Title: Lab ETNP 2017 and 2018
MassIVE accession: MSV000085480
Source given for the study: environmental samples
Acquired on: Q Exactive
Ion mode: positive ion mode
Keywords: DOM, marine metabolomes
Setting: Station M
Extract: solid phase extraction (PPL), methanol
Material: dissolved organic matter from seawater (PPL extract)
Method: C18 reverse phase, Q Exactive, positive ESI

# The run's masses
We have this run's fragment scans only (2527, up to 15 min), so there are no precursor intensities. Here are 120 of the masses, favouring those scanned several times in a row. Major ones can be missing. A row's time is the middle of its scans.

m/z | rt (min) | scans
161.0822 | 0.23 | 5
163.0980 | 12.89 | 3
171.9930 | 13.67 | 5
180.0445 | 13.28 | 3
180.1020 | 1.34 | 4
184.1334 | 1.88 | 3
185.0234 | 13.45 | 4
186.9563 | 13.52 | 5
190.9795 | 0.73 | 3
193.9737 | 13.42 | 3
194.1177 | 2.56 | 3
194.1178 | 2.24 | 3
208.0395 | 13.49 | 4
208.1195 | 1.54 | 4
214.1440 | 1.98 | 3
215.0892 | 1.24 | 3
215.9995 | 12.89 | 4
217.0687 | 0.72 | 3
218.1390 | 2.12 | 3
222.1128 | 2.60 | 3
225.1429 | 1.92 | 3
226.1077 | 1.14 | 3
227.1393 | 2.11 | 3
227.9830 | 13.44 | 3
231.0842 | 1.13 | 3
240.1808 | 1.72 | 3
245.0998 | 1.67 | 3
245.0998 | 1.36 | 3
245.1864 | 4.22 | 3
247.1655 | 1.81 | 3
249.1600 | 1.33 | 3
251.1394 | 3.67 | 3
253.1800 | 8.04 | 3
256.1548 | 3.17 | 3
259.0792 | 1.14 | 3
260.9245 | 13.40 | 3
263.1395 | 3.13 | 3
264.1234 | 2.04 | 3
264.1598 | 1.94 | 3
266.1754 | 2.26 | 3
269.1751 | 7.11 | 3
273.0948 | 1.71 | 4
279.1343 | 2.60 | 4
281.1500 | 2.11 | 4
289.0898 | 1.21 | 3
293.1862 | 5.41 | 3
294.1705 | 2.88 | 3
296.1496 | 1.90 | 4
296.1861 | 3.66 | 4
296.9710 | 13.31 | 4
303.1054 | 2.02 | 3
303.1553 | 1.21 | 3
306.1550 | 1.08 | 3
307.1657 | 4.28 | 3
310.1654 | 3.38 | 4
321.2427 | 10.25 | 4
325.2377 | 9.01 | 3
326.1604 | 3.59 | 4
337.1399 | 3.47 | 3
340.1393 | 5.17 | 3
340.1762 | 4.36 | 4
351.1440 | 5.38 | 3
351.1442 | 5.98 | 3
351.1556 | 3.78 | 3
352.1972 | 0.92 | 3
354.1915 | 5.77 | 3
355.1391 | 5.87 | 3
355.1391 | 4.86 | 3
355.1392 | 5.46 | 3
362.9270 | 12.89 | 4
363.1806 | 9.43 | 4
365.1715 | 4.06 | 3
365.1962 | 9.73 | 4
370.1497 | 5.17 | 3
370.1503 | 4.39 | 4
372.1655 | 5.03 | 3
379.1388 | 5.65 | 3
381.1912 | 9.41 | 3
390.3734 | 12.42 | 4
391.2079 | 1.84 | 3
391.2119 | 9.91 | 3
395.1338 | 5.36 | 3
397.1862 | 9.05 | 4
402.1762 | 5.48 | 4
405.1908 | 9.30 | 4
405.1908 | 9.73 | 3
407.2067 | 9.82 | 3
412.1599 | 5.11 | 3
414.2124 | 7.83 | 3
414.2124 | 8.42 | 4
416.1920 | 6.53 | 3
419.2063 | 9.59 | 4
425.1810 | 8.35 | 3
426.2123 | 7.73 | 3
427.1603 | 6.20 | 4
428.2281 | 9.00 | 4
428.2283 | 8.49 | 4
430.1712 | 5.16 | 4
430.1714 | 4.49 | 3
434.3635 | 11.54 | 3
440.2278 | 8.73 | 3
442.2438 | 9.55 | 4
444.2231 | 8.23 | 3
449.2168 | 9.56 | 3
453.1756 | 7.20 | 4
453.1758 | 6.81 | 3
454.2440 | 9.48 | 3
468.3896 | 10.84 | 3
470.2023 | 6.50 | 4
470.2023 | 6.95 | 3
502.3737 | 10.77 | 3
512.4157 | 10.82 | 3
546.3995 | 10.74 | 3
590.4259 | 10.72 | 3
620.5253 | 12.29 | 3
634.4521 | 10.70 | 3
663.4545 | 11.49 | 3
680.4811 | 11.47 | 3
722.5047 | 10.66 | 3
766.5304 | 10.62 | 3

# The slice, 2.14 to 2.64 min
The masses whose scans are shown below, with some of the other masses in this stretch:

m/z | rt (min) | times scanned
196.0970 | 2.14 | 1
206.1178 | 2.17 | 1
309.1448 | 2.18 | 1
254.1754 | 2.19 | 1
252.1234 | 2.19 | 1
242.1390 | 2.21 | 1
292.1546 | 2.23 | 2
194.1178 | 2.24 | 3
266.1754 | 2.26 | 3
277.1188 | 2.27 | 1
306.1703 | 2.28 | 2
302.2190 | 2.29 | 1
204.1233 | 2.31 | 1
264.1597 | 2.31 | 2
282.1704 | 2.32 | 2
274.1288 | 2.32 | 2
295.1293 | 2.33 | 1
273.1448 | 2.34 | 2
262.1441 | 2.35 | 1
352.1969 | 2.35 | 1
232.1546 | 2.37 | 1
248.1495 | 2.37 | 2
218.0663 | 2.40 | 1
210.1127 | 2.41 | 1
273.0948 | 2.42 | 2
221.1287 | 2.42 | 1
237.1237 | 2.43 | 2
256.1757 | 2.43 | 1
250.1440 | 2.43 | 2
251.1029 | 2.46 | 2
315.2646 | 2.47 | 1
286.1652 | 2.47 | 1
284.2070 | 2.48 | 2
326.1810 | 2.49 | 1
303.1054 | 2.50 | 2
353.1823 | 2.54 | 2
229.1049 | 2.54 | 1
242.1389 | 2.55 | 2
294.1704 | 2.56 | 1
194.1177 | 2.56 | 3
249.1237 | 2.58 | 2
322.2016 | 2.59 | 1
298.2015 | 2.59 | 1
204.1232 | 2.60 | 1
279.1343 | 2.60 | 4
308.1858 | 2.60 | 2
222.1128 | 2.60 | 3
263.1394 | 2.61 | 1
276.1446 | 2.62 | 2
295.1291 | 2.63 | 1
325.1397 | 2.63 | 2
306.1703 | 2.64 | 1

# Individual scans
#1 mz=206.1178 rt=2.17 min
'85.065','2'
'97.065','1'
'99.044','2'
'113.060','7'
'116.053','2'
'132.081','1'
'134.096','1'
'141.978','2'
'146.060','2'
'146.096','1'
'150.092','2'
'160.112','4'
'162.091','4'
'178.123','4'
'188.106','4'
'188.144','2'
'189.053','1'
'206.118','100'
Composition C12H16NO2+; not identified further. Estimated probability 0.97.
Peak formulas, by exact mass:
85.065: C5H9O+
97.065: C6H9O+
99.044: C5H7O2+
113.060: C6H9O2+ (C6H7N lost)
132.081: C9H10N+ (C3H6O2 lost)
134.096: C9H12N+ (C3H4O2 lost)
146.060: C9H8NO+ (C3H8O lost)
146.096: C10H12N+ (C2H4O2 lost)
150.092: C9H12NO+ (C3H4O lost)
160.112: C11H14N+ (CH2O2 lost)
162.091: C10H12NO+ (C2H4O lost)
178.123: C11H16NO+ (CO lost)
206.118: C12H16NO2+ (precursor)

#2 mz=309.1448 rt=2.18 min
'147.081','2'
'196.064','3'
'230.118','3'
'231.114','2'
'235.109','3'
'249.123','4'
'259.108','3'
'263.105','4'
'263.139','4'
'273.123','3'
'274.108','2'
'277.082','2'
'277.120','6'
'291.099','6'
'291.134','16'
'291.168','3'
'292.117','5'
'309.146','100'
Composition C15H21N2O5+; not identified further. A better scan would help confirm this. Estimated probability 0.98.
Peak formulas, by exact mass:
147.081: C10H11O+
196.064: C12H8N2O+•
230.118: C14H16NO2+ (CH5NO3 lost)
249.123: C13H17N2O3+ (C2H4O2 lost)
259.108: C14H15N2O3+
263.139: C14H19N2O3+ (CH2O2 lost)
274.108: C15H16NO4+ (H2O + NH3 lost)
291.134: C15H19N2O4+ (H2O lost)
309.146: C15H21N2O5+ (precursor)

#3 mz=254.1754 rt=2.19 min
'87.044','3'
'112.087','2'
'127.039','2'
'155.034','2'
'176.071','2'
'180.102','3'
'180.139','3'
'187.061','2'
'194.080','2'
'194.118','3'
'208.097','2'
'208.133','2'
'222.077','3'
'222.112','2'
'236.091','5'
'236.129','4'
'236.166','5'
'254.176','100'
Likely formula C14H23NO3 ([M+H]+, ion C14H24NO3+).

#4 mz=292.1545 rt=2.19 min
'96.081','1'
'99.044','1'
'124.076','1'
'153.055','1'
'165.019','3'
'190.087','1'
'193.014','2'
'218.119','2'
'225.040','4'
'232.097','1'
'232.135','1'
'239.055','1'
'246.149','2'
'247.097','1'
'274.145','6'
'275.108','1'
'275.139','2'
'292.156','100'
Likely formula C16H21NO4 ([M+H]+, ion C16H22NO4+). Estimated probability 0.78.
Peak formulas, by exact mass:
96.081: C6H10N+
99.044: C5H7O2+
124.076: C7H10NO+
153.055: C8H9O3+
165.019: C8H5O4+
190.087: C11H12NO2+
232.097: C13H14NO3+ (C3H8O lost)
246.149: C15H20NO2+ (CH2O2 lost)
247.097: C14H15O4+ (C2H7N lost)
292.156: C16H22NO4+ (precursor)
Possible structures for C16H21NO4 [M+H]+ (probability):
4-cyano-4-(3,4-dimethoxyphenyl)-5-methylhexanoic acid, COc1ccc(C(C#N)(CCC(=O)O)C(C)C)cc1OC: 37%
COc1ccc(NC(=O)CC2(CC(=O)O)CCCC2)cc1: 6%
CC12CC34C5CCC[N+]3([O-])CC=CC4(O)C1CC5OC2=O: 4%
not listed: 53%

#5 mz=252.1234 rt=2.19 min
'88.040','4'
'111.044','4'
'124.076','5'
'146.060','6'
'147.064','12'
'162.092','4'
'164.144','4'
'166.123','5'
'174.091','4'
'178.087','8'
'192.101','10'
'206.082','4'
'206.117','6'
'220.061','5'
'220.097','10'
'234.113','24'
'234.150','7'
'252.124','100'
Likely formula C13H17NO4 ([M+H]+, ion C13H18NO4+). Estimated probability 0.83.
Peak formulas, by exact mass:
88.040: C3H6NO2+
111.044: C6H7O2+
124.076: C7H10NO+
146.060: C9H8NO+
162.092: C10H12NO+ (C3H6O3 lost)
164.144: C11H18N+ (C2O4 lost)
166.123: C10H16NO+ (C3H2O3 lost)
174.091: C11H12NO+ (C2H6O3 lost)
178.087: C10H12NO2+ (C3H6O2 lost)
192.101: C11H14NO2+ (C2H4O2 lost)
206.082: C11H12NO3+ (C2H6O lost)
206.117: C12H16NO2+ (CH2O2 lost)
220.097: C12H14NO3+ (CH4O lost)
234.113: C13H16NO3+ (H2O lost)
252.124: C13H18NO4+ (precursor)

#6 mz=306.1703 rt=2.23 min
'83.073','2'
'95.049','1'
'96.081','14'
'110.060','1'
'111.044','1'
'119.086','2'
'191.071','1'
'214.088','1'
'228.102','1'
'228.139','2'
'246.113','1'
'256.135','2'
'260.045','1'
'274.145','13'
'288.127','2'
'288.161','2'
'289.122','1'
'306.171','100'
Likely formula C17H23NO4 ([M+H]+, ion C17H24NO4+). Estimated probability 0.77.
Peak formulas, by exact mass:
95.049: C6H7O+
96.081: C6H10N+
110.060: C6H8NO+
111.044: C6H7O2+
119.086: C9H11+
191.071: C11H11O3+
228.102: C14H14NO2+
228.139: C15H18NO+ (C2H6O3 lost)
246.113: C14H16NO3+ (C3H8O lost)
306.171: C17H24NO4+ (precursor)
Possible structures for C17H23NO4 [M+H]+ (probability):
COC1CC=C2CCN3CCCC4(O)COC(=O)C=C4C23C1: 18%
not listed: 82%

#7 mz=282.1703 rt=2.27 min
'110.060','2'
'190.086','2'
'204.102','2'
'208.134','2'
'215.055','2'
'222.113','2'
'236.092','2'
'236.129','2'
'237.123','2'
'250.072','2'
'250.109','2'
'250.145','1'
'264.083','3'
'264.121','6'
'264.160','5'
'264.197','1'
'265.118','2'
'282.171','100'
Likely formula C15H23NO4 ([M+H]+, ion C15H24NO4+). Estimated probability 0.77.
Peak formulas, by exact mass:
110.060: C6H8NO+
204.102: C12H14NO2+
208.134: C12H18NO2+ (C3H6O2 lost)
222.113: C12H16NO3+ (C3H8O lost)
236.129: C13H18NO3+ (C2H6O lost)
264.160: C15H22NO3+ (H2O lost)
282.171: C15H24NO4+ (precursor)

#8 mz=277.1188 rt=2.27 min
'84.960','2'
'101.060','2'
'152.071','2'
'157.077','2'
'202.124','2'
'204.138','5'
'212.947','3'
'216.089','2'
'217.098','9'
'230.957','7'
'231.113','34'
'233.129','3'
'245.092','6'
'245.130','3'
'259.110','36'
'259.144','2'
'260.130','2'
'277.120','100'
Composition C14H17N2O4+; not identified further. Estimated probability 1.00.
Peak formulas, by exact mass:
101.060: C5H9O2+
152.071: C8H10NO2+
157.077: C10H9N2+
202.124: C13H16NO+ (CHNO3 lost)
217.098: C12H13N2O2+ (C2H4O2 lost)
231.113: C13H15N2O2+ (CH2O2 lost)
233.129: C13H17N2O2+ (CO2 lost)
245.092: C13H13N2O3+ (CH4O lost)
277.120: C14H17N2O4+ (precursor)

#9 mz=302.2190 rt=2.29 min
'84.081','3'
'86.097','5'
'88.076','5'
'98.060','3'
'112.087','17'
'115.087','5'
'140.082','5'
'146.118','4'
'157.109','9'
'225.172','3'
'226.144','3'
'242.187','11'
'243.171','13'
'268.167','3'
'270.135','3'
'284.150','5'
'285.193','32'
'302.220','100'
Likely formula C13H27N5O3 ([M+H]+, ion C13H28N5O3+). Estimated probability 0.95. Class: Carboxylic acids and derivatives.
Peak formulas, by exact mass:
84.081: C5H10N+
86.097: C5H12N+
88.076: C4H10NO+
98.060: C5H8NO+
112.087: C5H10N3+
115.087: C5H11N2O+
140.082: C6H10N3O+
146.118: C7H16NO2+
157.109: C6H13N4O+
225.172: C11H21N4O+ (C2H7NO2 lost)
242.187: C12H24N3O2+ (CH4N2O lost)
243.171: C12H23N2O3+ (CH5N3 lost)
285.193: C13H25N4O3+ (NH3 lost)
302.220: C13H28N5O3+ (precursor)

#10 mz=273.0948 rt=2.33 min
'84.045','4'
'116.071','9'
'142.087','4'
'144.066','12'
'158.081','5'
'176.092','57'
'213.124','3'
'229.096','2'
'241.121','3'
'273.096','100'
Low-mass fragments fit 144.066 C6H10NO3+, 142.087 C7H12NO2+, 116.071 C5H10NO2+, 84.045 C4H6NO+. No confident formula. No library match.

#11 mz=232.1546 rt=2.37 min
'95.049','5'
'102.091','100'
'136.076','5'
Composition C11H22NO4+; not identified further. Estimated probability 0.98.
Peak formulas, by exact mass:
95.049: C6H7O+
102.091: C5H12NO+
136.076: C8H10NO+

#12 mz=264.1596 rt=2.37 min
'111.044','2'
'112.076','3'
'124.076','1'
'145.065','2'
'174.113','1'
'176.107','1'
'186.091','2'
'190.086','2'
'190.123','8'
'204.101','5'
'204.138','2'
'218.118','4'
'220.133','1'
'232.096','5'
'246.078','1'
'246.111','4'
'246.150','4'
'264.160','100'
Likely formula C15H21NO3 ([M+H]+, ion C15H22NO3+). Estimated probability 0.84.
Peak formulas, by exact mass:
111.044: C6H7O2+
112.076: C6H10NO+
124.076: C7H10NO+
145.065: C10H9O+
174.113: C8H16NO3+ (C7H6 lost)
176.107: C11H14NO+ (C4H8O2 lost)
186.091: C12H12NO+
190.086: C11H12NO2+ (C4H10O lost)
190.123: C12H16NO+ (C3H6O2 lost)
204.101: C12H14NO2+ (C3H8O lost)
204.138: C13H18NO+ (C2H4O2 lost)
218.118: C13H16NO2+ (C2H6O lost)
220.133: C13H18NO2+ (C2H4O lost)
246.150: C15H20NO2+ (H2O lost)
264.160: C15H22NO3+ (precursor)
Possible structures for C15H21NO3 [M+H]+ (probability):
Hydroxypethidine, CCOC(=O)C1(c2cccc(O)c2)CCN(C)CC1: 16%
CCOC1CC2=CC(=O)OC23CC1N1CCCCC13: 5%
not listed: 79%

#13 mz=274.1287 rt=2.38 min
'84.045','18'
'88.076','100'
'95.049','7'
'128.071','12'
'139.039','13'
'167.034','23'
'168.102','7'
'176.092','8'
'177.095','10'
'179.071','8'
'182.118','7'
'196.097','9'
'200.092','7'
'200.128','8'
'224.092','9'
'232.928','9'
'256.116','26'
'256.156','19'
Composition C12H20NO6+; not identified further. A better scan would help confirm this. Estimated probability 0.97.
Peak formulas, by exact mass:
84.045: C4H6NO+
88.076: C4H10NO+
95.049: C6H7O+
128.071: C6H10NO2+
139.039: C7H7O3+
168.102: C9H14NO2+
176.092: C7H14NO4+ (C5H6O2 lost)
179.071: C10H11O3+
182.118: C10H16NO2+ (C2H4O4 lost)
196.097: C10H14NO3+ (C2H6O3 lost)
200.092: C9H14NO4+ (C3H6O2 lost)
200.128: C10H18NO3+ (C2H2O3 lost)
224.092: C11H14NO4+

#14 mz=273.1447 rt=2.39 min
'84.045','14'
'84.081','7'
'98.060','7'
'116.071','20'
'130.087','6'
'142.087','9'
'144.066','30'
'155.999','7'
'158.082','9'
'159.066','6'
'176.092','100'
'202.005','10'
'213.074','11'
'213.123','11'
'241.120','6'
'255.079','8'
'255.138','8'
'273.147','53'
Likely formula C12H20N2O5 ([M+H]+, ion C12H21N2O5+). Estimated probability 0.74.
Peak formulas, by exact mass:
84.045: C4H6NO+
84.081: C5H10N+
98.060: C5H8NO+
116.071: C5H10NO2+
130.087: C6H12NO2+
142.087: C7H12NO2+
144.066: C6H10NO3+
158.082: C7H12NO3+
159.066: C7H11O4+
176.092: C7H14NO4+ (C5H7NO lost)
213.123: C10H17N2O3+ (C2H4O2 lost)
273.147: C12H21N2O5+ (precursor)
Possible structures for C12H20N2O5 [M+H]+ (probability):
COC(=O)CCC(NC(=O)C1CCCN1)C(=O)OC (in silico): 18%
not listed: 82%

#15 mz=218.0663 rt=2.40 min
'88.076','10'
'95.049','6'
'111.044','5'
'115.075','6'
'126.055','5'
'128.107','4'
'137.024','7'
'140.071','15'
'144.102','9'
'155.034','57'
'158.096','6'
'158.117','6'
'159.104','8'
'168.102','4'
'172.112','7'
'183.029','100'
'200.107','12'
Composition C8H12NO6+; not identified further. Estimated probability 0.90.
Peak formulas, by exact mass:
88.076: C4H10NO+
95.049: C6H7O+
111.044: C6H7O2+
115.075: C6H11O2+
126.055: C6H8NO2+ (C2H4O4 lost)
137.024: C7H5O3+
140.071: C7H10NO2+ (CH2O4 lost)
155.034: C7H7O4+ (CH5NO2 lost)
183.029: C8H7O5+ (H2O + NH3 lost)

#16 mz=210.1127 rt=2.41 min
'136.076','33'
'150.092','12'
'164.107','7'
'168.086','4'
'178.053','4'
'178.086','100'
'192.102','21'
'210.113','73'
Likely formula C11H15NO3 ([M+H]+, ion C11H16NO3+). Estimated probability 0.81.
Peak formulas, by exact mass:
136.076: C8H10NO+ (C3H6O2 lost)
150.092: C9H12NO+ (C2H4O2 lost)
164.107: C10H14NO+ (CH2O2 lost)
178.086: C10H12NO2+ (CH4O lost)
192.102: C11H14NO2+ (H2O lost)
210.113: C11H16NO3+ (precursor)

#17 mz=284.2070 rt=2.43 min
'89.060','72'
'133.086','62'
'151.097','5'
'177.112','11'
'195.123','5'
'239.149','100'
Tentatively 3,6,9,12,15-Pentaoxaheptadecan-1-ol, CCOCCOCCOCCOCCOCCO (C12H26O6, [M+NH4]+). Estimated probability 0.55.
Peak formulas, by exact mass:
89.060: C4H9O2+
133.086: C6H13O3+
151.097: C6H15O4+
195.123: C8H19O5+ (C4H11NO lost)
239.149: C10H23O6+ (C2H7N lost)
Possible structures for C12H26O6 [M+NH4]+ (probability):
3,6,9,12,15-Pentaoxaheptadecan-1-ol, CCOCCOCCOCCOCCOCCO: 55%
not listed: 45%

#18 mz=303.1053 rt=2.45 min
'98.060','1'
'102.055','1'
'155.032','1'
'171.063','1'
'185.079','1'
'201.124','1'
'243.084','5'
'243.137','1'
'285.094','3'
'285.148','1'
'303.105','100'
Likely formula C11H20O8 ([M+Na]+, ion C11H20NaO8+). Estimated probability 0.89.
Peak formulas, by exact mass:
155.032: C5H8NaO4+
171.063: C6H12NaO4+
185.079: C7H14NaO4+
243.084: C9H16NaO6+ (C2H4O2 lost)
303.105: C11H20NaO8+ (precursor)

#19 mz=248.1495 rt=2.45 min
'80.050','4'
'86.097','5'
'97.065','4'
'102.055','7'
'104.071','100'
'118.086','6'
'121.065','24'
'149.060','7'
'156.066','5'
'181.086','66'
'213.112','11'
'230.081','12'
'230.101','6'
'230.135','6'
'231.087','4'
Composition C11H22NO5+; not identified further. Estimated probability 0.99.
Peak formulas, by exact mass:
97.065: C6H9O+
121.065: C8H9O+
149.060: C9H9O2+
181.086: C10H13O3+
213.112: C11H17O4+ (H2O + NH3 lost)

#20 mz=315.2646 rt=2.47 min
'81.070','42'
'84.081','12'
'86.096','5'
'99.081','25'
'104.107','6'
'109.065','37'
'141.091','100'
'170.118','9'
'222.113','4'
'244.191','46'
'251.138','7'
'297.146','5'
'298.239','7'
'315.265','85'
Best ion formula, uncertain: C17H35N2O3+. Estimated probability 0.77.
Peak formulas, by exact mass:
81.070: C6H9+
84.081: C5H10N+
86.096: C5H12N+
99.081: C6H11O+
104.107: C5H14NO+
109.065: C7H9O+
141.091: C8H13O2+
170.118: C9H16NO2+
244.191: C13H26NO3+ (C4H9N lost)
298.239: C17H32NO3+ (NH3 lost)
315.265: C17H35N2O3+ (precursor)

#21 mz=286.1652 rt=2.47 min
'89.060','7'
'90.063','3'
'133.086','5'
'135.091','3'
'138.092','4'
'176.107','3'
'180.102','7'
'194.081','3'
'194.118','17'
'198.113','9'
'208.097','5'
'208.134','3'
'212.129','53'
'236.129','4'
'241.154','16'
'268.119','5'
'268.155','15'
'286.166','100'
Likely formula C14H23NO5 ([M+H]+, ion C14H24NO5+). Estimated probability 0.83.
Peak formulas, by exact mass:
89.060: C4H9O2+
133.086: C6H13O3+
138.092: C8H12NO+
176.107: C11H14NO+
180.102: C10H14NO2+
194.118: C11H16NO2+ (C3H8O3 lost)
198.113: C10H16NO3+ (C4H8O2 lost)
208.097: C11H14NO3+
208.134: C12H18NO2+ (C2H6O3 lost)
212.129: C11H18NO3+ (C3H6O2 lost)
236.129: C13H18NO3+
268.155: C14H22NO4+ (H2O lost)
286.166: C14H24NO5+ (precursor)

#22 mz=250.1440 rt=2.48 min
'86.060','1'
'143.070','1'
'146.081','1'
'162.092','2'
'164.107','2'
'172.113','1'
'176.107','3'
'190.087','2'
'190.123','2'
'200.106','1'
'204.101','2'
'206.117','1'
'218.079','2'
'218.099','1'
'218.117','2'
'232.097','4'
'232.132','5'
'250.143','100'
Composition C14H20NO3+; not identified further. Estimated probability 0.92.
Peak formulas, by exact mass:
86.060: C4H8NO+
143.070: C7H11O3+
146.081: C6H12NO3+
162.092: C10H12NO+ (C4H8O2 lost)
164.107: C10H14NO+ (C4H6O2 lost)
172.113: C12H14N+ (C2H6O3 lost)
176.107: C11H14NO+ (C3H6O2 lost)
190.087: C11H12NO2+ (C3H8O lost)
190.123: C12H16NO+ (C2H4O2 lost)
204.101: C12H14NO2+ (C2H6O lost)
206.117: C12H16NO2+ (C2H4O lost)
218.117: C13H16NO2+ (CH4O lost)
250.143: C14H20NO3+ (precursor)

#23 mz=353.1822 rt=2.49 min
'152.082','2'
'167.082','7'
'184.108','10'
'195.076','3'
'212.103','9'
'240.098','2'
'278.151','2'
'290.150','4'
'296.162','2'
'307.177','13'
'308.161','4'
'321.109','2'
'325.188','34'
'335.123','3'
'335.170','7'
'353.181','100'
Composition C16H25N4O5+; not identified further. Estimated probability 1.00.
Peak formulas, by exact mass:
152.082: C7H10N3O+
167.082: C8H11N2O2+
184.108: C8H14N3O2+
195.076: C9H11N2O3+
212.103: C9H14N3O3+
240.098: C10H14N3O4+
278.151: C14H20N3O3+ (C2H5NO2 lost)
290.150: C15H20N3O3+ (CH5NO2 lost)
296.162: C14H22N3O4+ (C2H3NO lost)
307.177: C15H23N4O3+ (CH2O2 lost)
308.161: C15H22N3O4+ (CH3NO lost)
325.188: C15H25N4O4+ (CO lost)
353.181: C16H25N4O5+ (precursor)

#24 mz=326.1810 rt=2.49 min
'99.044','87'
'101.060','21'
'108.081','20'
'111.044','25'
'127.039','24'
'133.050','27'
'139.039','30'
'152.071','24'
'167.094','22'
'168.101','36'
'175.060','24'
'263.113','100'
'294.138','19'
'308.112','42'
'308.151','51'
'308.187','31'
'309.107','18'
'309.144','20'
Low-mass fragments fit 133.050 C5H9O4+, 111.044 C6H7O2+, 108.081 C7H10N+, 101.060 C5H9O2+, 99.044 C5H7O2+. No confident formula. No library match.

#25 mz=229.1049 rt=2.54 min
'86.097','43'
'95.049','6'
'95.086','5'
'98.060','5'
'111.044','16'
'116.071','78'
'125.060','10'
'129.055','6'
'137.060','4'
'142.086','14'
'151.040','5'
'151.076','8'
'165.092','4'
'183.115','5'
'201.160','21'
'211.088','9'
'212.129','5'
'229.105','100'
Low-mass fragments fit 98.060 C5H8NO+, 86.097 C5H12N+. Possible markers: 86.097 (leucine or isoleucine immonium). No confident formula. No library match.

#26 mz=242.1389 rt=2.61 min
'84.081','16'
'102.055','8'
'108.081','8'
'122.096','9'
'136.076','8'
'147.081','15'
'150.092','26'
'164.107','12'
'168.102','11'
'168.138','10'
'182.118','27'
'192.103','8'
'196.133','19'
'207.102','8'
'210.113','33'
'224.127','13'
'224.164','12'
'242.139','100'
Composition C12H20NO4+; not identified further. Estimated probability 1.00.
Peak formulas, by exact mass:
84.081: C5H10N+
102.055: C4H8NO2+
108.081: C7H10N+
122.096: C8H12N+
136.076: C8H10NO+
147.081: C10H11O+
150.092: C9H12NO+ (C3H8O3 lost)
164.107: C10H14NO+ (C2H6O3 lost)
168.102: C9H14NO2+ (C3H6O2 lost)
168.138: C10H18NO+ (C2H2O3 lost)
182.118: C10H16NO2+ (C2H4O2 lost)
192.103: C11H14NO2+
196.133: C11H18NO2+ (CH2O2 lost)
207.102: C12H15O3+ (H2O + NH3 lost)
210.113: C11H16NO3+ (CH4O lost)
242.139: C12H20NO4+ (precursor)

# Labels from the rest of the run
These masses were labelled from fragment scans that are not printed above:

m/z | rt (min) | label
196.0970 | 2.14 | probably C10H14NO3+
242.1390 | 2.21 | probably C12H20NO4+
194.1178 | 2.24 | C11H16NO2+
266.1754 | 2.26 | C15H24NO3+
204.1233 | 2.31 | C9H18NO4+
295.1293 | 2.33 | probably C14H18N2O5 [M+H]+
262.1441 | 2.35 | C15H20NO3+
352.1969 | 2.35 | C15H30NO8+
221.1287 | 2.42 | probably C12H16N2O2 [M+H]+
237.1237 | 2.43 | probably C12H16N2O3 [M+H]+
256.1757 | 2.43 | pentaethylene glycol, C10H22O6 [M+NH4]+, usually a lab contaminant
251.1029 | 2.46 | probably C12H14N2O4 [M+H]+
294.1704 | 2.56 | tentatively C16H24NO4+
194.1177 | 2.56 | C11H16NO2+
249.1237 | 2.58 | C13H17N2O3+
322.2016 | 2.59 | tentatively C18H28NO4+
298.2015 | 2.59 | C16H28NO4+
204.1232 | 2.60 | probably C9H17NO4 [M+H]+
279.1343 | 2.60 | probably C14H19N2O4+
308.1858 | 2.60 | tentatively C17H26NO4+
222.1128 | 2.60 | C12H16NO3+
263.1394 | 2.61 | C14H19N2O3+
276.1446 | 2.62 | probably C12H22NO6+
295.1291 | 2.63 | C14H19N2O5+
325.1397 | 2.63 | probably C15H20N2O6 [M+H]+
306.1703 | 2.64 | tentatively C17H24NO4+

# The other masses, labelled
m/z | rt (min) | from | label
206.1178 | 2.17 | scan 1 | C12H16NO2+
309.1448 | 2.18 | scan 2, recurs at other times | probably C15H21N2O5+ (perhaps background, or a peak's tail)
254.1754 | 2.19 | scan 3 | probably C14H23NO3 [M+H]+
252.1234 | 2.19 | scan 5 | probably C13H17NO4 [M+H]+
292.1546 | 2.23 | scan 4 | probably C16H21NO4 [M+H]+
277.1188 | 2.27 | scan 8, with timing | probably [M+H-H2O]+ of the molecule that gives 295.1293 (C14H18N2O5)
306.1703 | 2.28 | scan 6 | probably C17H23NO4 [M+H]+
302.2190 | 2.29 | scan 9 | probably C13H27N5O3 [M+H]+
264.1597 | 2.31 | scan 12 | probably C15H21NO3 [M+H]+
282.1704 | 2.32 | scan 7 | probably C15H23NO4 [M+H]+
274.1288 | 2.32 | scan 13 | probably C12H20NO6+
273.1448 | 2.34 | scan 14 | probably C12H20N2O5 [M+H]+
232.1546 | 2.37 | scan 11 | C11H22NO4+
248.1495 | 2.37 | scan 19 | C11H22NO5+
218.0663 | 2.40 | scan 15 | C8H12NO6+
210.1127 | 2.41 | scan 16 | probably C11H15NO3 [M+H]+
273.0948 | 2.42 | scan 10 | unknown
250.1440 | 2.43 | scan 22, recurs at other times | C14H20NO3+ (perhaps background, or a peak's tail)
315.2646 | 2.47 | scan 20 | tentatively C17H35N2O3+
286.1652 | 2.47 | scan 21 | probably C14H23NO5 [M+H]+
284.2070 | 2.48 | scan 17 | tentatively 3,6,9,12,15-Pentaoxaheptadecan-1-ol, C12H26O6 [M+NH4]+, usually a lab contaminant
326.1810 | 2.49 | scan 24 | unknown
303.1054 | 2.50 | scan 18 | probably C11H20O8 [M+Na]+
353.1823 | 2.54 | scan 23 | C16H25N4O5+
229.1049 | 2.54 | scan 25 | unknown
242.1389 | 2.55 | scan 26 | C12H20NO4+

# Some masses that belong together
- At 2.33 min, 2 masses probably come from one molecule, C14H18N2O5: 295.1293 [M+H]+ and 277.1188 [M+H-H2O]+.